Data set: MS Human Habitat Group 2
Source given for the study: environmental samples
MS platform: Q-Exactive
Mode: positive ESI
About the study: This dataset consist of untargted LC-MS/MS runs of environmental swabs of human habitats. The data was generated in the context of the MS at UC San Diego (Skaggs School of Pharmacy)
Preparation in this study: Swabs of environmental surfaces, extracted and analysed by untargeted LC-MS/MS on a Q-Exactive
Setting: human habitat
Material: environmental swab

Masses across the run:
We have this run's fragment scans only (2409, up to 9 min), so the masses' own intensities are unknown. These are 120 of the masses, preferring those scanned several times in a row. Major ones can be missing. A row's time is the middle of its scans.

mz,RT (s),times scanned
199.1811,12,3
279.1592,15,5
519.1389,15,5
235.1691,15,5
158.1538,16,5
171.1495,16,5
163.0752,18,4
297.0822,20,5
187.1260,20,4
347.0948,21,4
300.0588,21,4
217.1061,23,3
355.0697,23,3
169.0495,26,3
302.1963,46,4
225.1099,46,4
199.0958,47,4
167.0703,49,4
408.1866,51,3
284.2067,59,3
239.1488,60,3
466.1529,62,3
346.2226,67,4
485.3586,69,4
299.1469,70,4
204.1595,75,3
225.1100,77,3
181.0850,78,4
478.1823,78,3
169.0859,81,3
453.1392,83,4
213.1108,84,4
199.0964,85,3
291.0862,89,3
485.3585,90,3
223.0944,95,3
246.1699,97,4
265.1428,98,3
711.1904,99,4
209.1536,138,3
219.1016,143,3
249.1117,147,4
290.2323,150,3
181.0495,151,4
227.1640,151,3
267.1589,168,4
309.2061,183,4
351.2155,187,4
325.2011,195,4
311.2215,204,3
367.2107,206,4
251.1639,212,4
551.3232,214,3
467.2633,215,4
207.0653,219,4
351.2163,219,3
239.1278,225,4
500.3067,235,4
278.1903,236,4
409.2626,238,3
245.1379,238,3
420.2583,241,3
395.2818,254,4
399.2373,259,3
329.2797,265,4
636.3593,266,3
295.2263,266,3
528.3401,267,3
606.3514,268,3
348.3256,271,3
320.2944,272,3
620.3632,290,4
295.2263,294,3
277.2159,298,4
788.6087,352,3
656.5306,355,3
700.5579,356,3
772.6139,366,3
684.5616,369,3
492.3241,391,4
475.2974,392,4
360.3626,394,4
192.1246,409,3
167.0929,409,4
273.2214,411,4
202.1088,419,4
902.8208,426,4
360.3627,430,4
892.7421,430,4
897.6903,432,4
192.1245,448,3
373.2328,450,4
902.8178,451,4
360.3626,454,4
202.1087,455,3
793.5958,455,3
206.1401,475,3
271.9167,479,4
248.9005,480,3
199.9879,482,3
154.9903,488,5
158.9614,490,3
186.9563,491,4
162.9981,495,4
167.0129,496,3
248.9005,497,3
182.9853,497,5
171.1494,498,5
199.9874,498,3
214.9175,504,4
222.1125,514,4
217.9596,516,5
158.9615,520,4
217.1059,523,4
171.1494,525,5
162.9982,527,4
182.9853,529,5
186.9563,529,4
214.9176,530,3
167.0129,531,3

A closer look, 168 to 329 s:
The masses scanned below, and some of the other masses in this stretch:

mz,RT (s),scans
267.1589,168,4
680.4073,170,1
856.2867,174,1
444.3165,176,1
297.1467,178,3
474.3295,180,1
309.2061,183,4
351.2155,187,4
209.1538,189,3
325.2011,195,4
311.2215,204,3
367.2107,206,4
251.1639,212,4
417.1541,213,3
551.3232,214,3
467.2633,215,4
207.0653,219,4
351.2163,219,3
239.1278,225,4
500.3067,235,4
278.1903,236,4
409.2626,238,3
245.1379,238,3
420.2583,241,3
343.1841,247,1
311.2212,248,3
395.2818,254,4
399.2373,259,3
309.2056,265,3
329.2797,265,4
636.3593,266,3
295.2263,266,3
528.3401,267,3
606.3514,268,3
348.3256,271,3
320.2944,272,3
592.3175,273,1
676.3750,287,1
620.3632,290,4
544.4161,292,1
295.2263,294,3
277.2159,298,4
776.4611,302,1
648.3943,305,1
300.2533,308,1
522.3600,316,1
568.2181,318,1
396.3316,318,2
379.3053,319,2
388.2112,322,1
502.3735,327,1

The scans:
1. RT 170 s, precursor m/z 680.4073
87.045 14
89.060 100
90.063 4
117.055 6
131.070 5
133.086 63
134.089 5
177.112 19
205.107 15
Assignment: Ion C29H62NO16+, likely [M+NH4]+ of C29H58O16; structure open. (p = 0.84).
Candidates for C29H58O16 [M+NH4]+, with the chance of each:
- O=C(O)CCOCCOCCOCCOCCOCCOCCOCCOCCOCCOCCOCCOCCOCCO: 0.21
- COC(=O)COCCOCCOCCOCCOCCOCCOCCOCCOCCOCCOCCOCCOCCO: 0.11
- O=COCCOCCOCCOCCOCCOCCOCCOCCOCCOCCOCCOCCOCCOCCO (in silico): 0.04
- none of these: 0.64
Annotated peaks:
- 205.107 C9H17O5+
- 177.112 C8H17O4+
- 133.086 C6H13O3+
- 131.070 C6H11O3+
- 117.055 C5H9O3+
- 89.060 C4H9O2+
- 87.045 C4H7O2+

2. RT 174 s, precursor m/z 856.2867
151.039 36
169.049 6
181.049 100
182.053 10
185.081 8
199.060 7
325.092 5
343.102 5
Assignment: Ion C38H50NO21+, likely [M+NH4]+ of C38H46O21; structure open. (p = 0.98). Class: Tannins.
Candidates for C38H46O21 [M+NH4]+, with the chance of each:
- COc1cc(C(=O)OCC2OC(Oc3cc(OC)c(OC)c(OC)c3)C(O)C(O)C2O)ccc1OC1OC(COC(=O)c2cc(OC)c(O)c(OC)c2)C(O)C(O)C1O (in silico): 0.11
- none of these: 0.89
Annotated peaks:
- 343.102 C15H19O9+
- 325.092 C15H17O8+
- 199.060 C9H11O5+
- 185.081 C9H13O4+
- 181.049 C9H9O4+
- 169.049 C8H9O4+
- 151.039 C8H7O3+

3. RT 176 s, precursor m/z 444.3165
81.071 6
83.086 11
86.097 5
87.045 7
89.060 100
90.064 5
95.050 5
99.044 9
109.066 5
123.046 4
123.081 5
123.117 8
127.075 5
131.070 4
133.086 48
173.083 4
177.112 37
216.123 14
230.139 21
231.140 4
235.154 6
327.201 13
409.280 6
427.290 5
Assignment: Ion formula C20H46NO9+; adduct and structure open. (p = 0.99). Class: Organooxygen compounds.
Annotated peaks:
- 427.290 C20H43O9+ (NH3 lost)
- 409.280 C20H41O8+ (H2O + NH3 lost)
- 327.201 C14H31O8+ (C6H15NO lost)
- 235.154 C11H23O5+
- 230.139 C11H20NO4+
- 216.123 C10H18NO4+
- 177.112 C8H17O4+
- 133.086 C6H13O3+
- 131.070 C6H11O3+
- 127.075 C7H11O2+
- 123.117 C9H15+
- 99.044 C5H7O2+
- 95.050 C6H7O+
- 89.060 C4H9O2+
- 87.045 C4H7O2+
- 83.086 C6H11+
- 81.071 C6H9+

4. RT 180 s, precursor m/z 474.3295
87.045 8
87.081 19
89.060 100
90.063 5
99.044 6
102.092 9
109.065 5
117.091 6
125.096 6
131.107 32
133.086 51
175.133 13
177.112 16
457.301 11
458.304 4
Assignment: Ion formula C21H48NO10+; adduct and structure open. (p = 1.00). Class: Organooxygen compounds.
Annotated peaks:
- 457.301 C21H45O10+ (NH3 lost)
- 177.112 C8H17O4+
- 175.133 C9H19O3+
- 133.086 C6H13O3+
- 131.107 C7H15O2+
- 125.096 C8H13O+
- 117.091 C6H13O2+
- 109.065 C7H9O+
- 99.044 C5H7O2+
- 89.060 C4H9O2+
- 87.081 C5H11O+
- 87.045 C4H7O2+

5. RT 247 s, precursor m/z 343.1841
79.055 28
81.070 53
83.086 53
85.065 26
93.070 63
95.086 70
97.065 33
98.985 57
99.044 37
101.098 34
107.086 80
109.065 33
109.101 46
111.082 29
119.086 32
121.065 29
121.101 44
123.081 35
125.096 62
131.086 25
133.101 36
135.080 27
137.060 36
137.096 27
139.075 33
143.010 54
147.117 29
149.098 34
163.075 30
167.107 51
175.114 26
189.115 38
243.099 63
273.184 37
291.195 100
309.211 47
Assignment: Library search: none. No confident formula. Small ions: 147.117 C11H15+, 135.080 C9H11O+, 133.101 C10H13+, 131.086 C10H11+, 125.096 C8H13O+, 121.101 C9H13+, 121.065 C8H9O+, 119.086 C9H11+, 109.101 C8H13+, 109.065 C7H9O+, 107.086 C8H11+, 99.044 C5H7O2+, 97.065 C6H9O+, 95.086 C7H11+, 93.070 C7H9+, 85.065 C5H9O+, 83.086 C6H11+, 81.070 C6H9+, 79.055 C6H7+.

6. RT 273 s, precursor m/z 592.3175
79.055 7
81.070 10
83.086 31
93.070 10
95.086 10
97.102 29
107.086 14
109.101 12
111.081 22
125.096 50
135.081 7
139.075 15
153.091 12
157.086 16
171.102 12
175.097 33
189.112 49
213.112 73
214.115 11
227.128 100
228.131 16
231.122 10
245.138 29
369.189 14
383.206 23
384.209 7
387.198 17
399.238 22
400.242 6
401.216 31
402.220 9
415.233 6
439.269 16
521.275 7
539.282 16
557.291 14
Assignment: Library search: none. No confident formula. Small ions: 171.102 C9H15O3+, 157.086 C8H13O3+, 135.081 C9H11O+, 125.096 C8H13O+, 111.081 C7H11O+, 109.101 C8H13+, 107.086 C8H11+, 97.102 C7H13+, 95.086 C7H11+, 93.070 C7H9+, 83.086 C6H11+, 81.070 C6H9+, 79.055 C6H7+.

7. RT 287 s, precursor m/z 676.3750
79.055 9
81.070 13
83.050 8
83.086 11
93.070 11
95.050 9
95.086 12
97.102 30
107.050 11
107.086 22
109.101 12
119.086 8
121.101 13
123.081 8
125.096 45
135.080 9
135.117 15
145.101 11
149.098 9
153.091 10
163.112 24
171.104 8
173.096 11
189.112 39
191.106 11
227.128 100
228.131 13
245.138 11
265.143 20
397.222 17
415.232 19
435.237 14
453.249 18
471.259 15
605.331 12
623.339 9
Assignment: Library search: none. No confident formula. Small ions: 145.101 C11H13+, 135.117 C10H15+, 135.080 C9H11O+, 125.096 C8H13O+, 121.101 C9H13+, 119.086 C9H11+, 109.101 C8H13+, 107.086 C8H11+, 107.050 C7H7O+, 97.102 C7H13+, 95.086 C7H11+, 95.050 C6H7O+, 93.070 C7H9+, 83.086 C6H11+, 83.050 C5H7O+, 81.070 C6H9+, 79.055 C6H7+.

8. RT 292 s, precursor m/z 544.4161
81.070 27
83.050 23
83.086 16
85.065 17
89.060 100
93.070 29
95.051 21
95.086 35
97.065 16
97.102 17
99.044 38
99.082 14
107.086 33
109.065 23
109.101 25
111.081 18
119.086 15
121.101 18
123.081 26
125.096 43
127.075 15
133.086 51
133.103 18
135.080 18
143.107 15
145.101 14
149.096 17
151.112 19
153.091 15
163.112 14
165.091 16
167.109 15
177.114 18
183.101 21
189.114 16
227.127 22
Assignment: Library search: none. No confident formula. Small ions: 151.112 C10H15O+, 145.101 C11H13+, 143.107 C8H15O2+, 135.080 C9H11O+, 133.086 C6H13O3+, 127.075 C7H11O2+, 125.096 C8H13O+, 121.101 C9H13+, 119.086 C9H11+, 111.081 C7H11O+, 109.101 C8H13+, 109.065 C7H9O+, 107.086 C8H11+, 99.044 C5H7O2+, 97.102 C7H13+, 97.065 C6H9O+, 95.086 C7H11+, 93.070 C7H9+, 89.060 C4H9O2+, 85.065 C5H9O+, 83.086 C6H11+, 83.050 C5H7O+, 81.070 C6H9+. Possible markers: 133.086 (polyethylene glycol unit), 89.060 (polyethylene glycol unit).

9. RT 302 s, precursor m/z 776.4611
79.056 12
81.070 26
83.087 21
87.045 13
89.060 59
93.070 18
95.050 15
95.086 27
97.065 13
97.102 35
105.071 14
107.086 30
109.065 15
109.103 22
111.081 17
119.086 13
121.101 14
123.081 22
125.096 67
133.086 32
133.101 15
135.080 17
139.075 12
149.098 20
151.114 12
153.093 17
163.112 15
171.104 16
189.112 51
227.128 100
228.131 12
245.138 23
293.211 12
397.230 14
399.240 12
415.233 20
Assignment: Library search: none. No confident formula. Small ions: 135.080 C9H11O+, 133.101 C10H13+, 133.086 C6H13O3+, 125.096 C8H13O+, 121.101 C9H13+, 119.086 C9H11+, 111.081 C7H11O+, 109.065 C7H9O+, 107.086 C8H11+, 97.102 C7H13+, 97.065 C6H9O+, 95.086 C7H11+, 95.050 C6H7O+, 93.070 C7H9+, 89.060 C4H9O2+, 87.045 C4H7O2+, 81.070 C6H9+. Possible markers: 133.086 (polyethylene glycol unit), 89.060 (polyethylene glycol unit).

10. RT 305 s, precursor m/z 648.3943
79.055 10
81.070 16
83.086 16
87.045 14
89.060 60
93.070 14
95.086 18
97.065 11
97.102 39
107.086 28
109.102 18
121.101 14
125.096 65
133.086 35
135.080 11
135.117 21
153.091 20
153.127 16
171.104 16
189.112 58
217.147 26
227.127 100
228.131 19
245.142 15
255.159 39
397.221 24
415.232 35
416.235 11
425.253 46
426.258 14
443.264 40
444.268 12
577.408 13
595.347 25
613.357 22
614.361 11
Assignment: Ion formula C32H58NO12+; adduct and structure open. (p = 0.97). Class: Glycerolipids.
Annotated peaks:
- 613.357 C32H53O11+ (H2O + NH3 lost)
- 595.347 C32H51O10+ (2 H2O + NH3 lost)
- 443.264 C23H39O8+
- 425.253 C23H37O7+
- 415.232 C21H35O8+
- 397.221 C21H33O7+
- 255.159 C14H23O4+
- 245.142 C15H19NO2+•
- 227.127 C12H19O4+
- 217.147 C14H19NO+•
- 189.112 C9H17O4+
- 171.104 C12H13N+•
- 153.127 C10H17O+
- 153.091 C9H13O2+
- 135.117 C10H15+
- 135.080 C9H11O+
- 133.086 C6H13O3+
- 125.096 C8H13O+
- 121.101 C9H13+
- 109.102 C8H13+
- 107.086 C8H11+
- 97.102 C7H13+
- 97.065 C6H9O+
- 95.086 C7H11+
- 93.070 C7H9+
- 89.060 C4H9O2+
- 87.045 C4H7O2+
- 83.086 C6H11+
- 81.070 C6H9+
- 79.055 C6H7+

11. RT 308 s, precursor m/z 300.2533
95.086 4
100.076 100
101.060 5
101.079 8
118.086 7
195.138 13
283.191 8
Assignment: Level 3: related to the [M+H]+ ion of C10:0 N-Acyl 5-aminovaleric acid, CCCCCCCCCC(=O)NCCCCC(=O)O, with +C2H4 (+28.0313 Da). Ion C17H34NO3+, neutral C17H33NO3. Probably C2H4 more (chain two carbons longer, or two methyls); the site is not known. The formula is firmer than the structure.
Annotated peaks:
- 118.086 C5H12NO2+ (C12H22O lost)
- 101.060 C5H9O2+ (C12H25NO lost)
- 100.076 C5H10NO+
- 95.086 C7H11+

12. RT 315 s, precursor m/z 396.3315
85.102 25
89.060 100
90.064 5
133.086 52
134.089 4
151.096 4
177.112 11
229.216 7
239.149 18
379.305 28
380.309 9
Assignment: [M+NH4]+ of C20H42O6; a weak lead is 2-[2-[2-[2-(2-decoxyethoxy)ethoxy]ethoxy]ethoxy]ethanol, CCCCCCCCCCOCCOCCOCCOCCOCCO or something close to it. (p = 0.52). Class: Organooxygen compounds.
Candidates for C20H42O6 [M+NH4]+, with the chance of each:
- 2-[2-[2-[2-(2-decoxyethoxy)ethoxy]ethoxy]ethoxy]ethanol, CCCCCCCCCCOCCOCCOCCOCCOCCO: 0.40
- CCCCC(C)CCCCOCCOCCOCCOCCOCCO: 0.06
- CCCCCCC(C)CCOCCOCCOCCOCCOCCO: 0.05
- CC(C)CCCCCCCOCCOCCOCCOCCOCCO: 0.04
- CCCCCC(C)CCCOCCOCCOCCOCCOCCO: 0.04
- none of these: 0.41
Annotated peaks:
- 379.305 C20H43O6+ (NH3 lost)
- 239.149 C10H23O6+ (C10H23N lost)
- 177.112 C8H17O4+
- 151.096 C6H15O4+
- 133.086 C6H13O3+
- 89.060 C4H9O2+
- 85.102 C6H13+

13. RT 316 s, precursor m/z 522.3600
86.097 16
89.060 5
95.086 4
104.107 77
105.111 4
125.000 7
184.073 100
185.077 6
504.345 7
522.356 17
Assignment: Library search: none. No confident formula. Small ions: 104.107 C5H14NO+, 86.097 C5H12N+. Possible markers: 104.107 (choline).

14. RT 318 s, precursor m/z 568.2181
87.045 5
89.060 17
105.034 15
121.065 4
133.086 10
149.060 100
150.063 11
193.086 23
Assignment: Ion C30H34NO10+, likely [M+NH4]+ of C30H30O10; structure open. (p = 0.90).
Candidates for C30H30O10 [M+NH4]+, with the chance of each:
- O=C(OCCOCCOC(=O)c1ccccc1C(=O)OCCOCCOC(=O)c1ccccc1)c1ccccc1 (in silico): 0.18
- none of these: 0.82
Annotated peaks:
- 193.086 C11H13O3+
- 149.060 C9H9O2+
- 133.086 C6H13O3+
- 121.065 C8H9O+
- 105.034 C7H5O+
- 89.060 C4H9O2+
- 87.045 C4H7O2+

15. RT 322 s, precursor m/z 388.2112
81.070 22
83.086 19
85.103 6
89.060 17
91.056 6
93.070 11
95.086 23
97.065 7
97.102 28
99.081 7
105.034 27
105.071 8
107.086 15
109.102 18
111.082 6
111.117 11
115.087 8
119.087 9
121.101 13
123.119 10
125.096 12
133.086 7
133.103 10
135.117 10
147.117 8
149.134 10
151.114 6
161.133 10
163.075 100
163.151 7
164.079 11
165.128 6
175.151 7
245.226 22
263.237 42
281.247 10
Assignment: Best ion formula, uncertain: C22H30NO5+. (p = 0.58).
Annotated peaks:
- 165.128 C11H17O+
- 163.075 C10H11O2+
- 161.133 C12H17+
- 147.117 C11H15+
- 135.117 C10H15+
- 125.096 C8H13O+
- 121.101 C9H13+
- 111.117 C8H15+
- 109.102 C8H13+
- 107.086 C8H11+
- 105.034 C7H5O+
- 99.081 C6H11O+
- 97.102 C7H13+
- 97.065 C6H9O+
- 95.086 C7H11+
- 93.070 C7H9+
- 83.086 C6H11+
- 81.070 C6H9+

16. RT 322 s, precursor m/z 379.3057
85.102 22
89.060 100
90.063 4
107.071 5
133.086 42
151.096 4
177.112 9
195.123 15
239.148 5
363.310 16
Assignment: Elutes with scan 12, and the two masses fit one molecule, C20H42O6, as [M+NH4]+ there and [M+H]+ here. That would make the ion C20H43O6+.
Annotated peaks:
- 239.148 C10H23O6+ (C10H20 lost)
- 195.123 C8H19O5+ (C12H24O lost)
- 177.112 C8H17O4+
- 151.096 C6H15O4+
- 133.086 C6H13O3+
- 107.071 C4H11O3+
- 89.060 C4H9O2+
- 85.102 C6H13+

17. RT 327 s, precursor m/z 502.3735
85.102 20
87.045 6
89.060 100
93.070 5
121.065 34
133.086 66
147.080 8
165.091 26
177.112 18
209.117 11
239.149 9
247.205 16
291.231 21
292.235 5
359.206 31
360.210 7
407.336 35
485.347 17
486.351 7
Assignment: Ion formula C27H52NO7+; adduct and structure open. (p = 1.00). Class: Benzene and substituted derivatives.
Annotated peaks:
- 485.347 C27H49O7+ (NH3 lost)
- 407.336 C22H47O6+ (C5H5NO lost)
- 359.206 C18H31O7+ (C9H21N lost)
- 247.205 C17H27O+
- 239.149 C10H23O6+
- 209.117 C12H17O3+
- 165.091 C10H13O2+
- 147.080 C10H11O+
- 121.065 C8H9O+
- 93.070 C7H9+
- 87.045 C4H7O2+
- 85.102 C6H13+

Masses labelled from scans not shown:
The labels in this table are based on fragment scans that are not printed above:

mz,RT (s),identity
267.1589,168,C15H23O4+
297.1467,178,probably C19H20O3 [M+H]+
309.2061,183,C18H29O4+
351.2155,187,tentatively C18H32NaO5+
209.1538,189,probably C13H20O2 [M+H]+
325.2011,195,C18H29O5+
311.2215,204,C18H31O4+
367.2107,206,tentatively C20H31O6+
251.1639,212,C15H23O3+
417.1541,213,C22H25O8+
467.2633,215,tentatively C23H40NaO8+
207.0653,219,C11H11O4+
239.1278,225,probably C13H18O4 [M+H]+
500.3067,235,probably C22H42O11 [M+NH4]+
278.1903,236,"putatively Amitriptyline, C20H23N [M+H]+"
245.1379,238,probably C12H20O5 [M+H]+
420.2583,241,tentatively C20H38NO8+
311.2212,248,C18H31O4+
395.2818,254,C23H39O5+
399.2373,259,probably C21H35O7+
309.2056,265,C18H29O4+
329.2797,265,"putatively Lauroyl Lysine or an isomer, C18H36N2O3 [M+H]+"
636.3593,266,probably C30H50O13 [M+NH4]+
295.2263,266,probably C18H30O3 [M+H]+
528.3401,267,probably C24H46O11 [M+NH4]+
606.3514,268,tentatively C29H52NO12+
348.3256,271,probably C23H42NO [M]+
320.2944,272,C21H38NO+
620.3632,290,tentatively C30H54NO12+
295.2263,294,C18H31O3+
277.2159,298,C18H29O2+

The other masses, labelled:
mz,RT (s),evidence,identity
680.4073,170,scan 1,"probably C29H58O16 [M+NH4]+, in a PEG-type series, so probably a contaminant"
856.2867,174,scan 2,probably C38H46O21 [M+NH4]+
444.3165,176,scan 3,"C20H46NO9+, in a PEG-type series, so probably a contaminant"
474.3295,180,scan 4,"C21H48NO10+, in a PEG-type series, so probably a contaminant"
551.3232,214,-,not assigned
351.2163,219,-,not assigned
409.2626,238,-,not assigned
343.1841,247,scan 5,not assigned
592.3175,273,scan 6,not assigned
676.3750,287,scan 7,not assigned
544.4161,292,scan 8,not assigned
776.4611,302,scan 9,not assigned
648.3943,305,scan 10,C32H58NO12+
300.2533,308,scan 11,probably C17H33NO3 [M+H]+
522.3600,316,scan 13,not assigned
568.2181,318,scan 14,probably C30H30O10 [M+NH4]+
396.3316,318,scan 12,"tentatively 2-[2-[2-[2-(2-decoxyethoxy)ethoxy]ethoxy]ethoxy]ethanol or an isomer, C20H42O6 [M+NH4]+, usually a lab contaminant"
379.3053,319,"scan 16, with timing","probably [M+H]+ of the molecule that gives 396.3316 (C20H42O6), usually a lab contaminant"
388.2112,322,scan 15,tentatively C22H30NO5+
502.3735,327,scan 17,"C27H52NO7+, in a PEG-type series, so probably a contaminant"

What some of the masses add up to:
- At 318 s, 2 masses probably come from one molecule, tentatively 2-[2-[2-[2-(2-decoxyethoxy)ethoxy]ethoxy]ethoxy]ethanol or an isomer (C20H42O6), usually a lab contaminant: 396.3316 [M+NH4]+ and 379.3053 [M+H]+.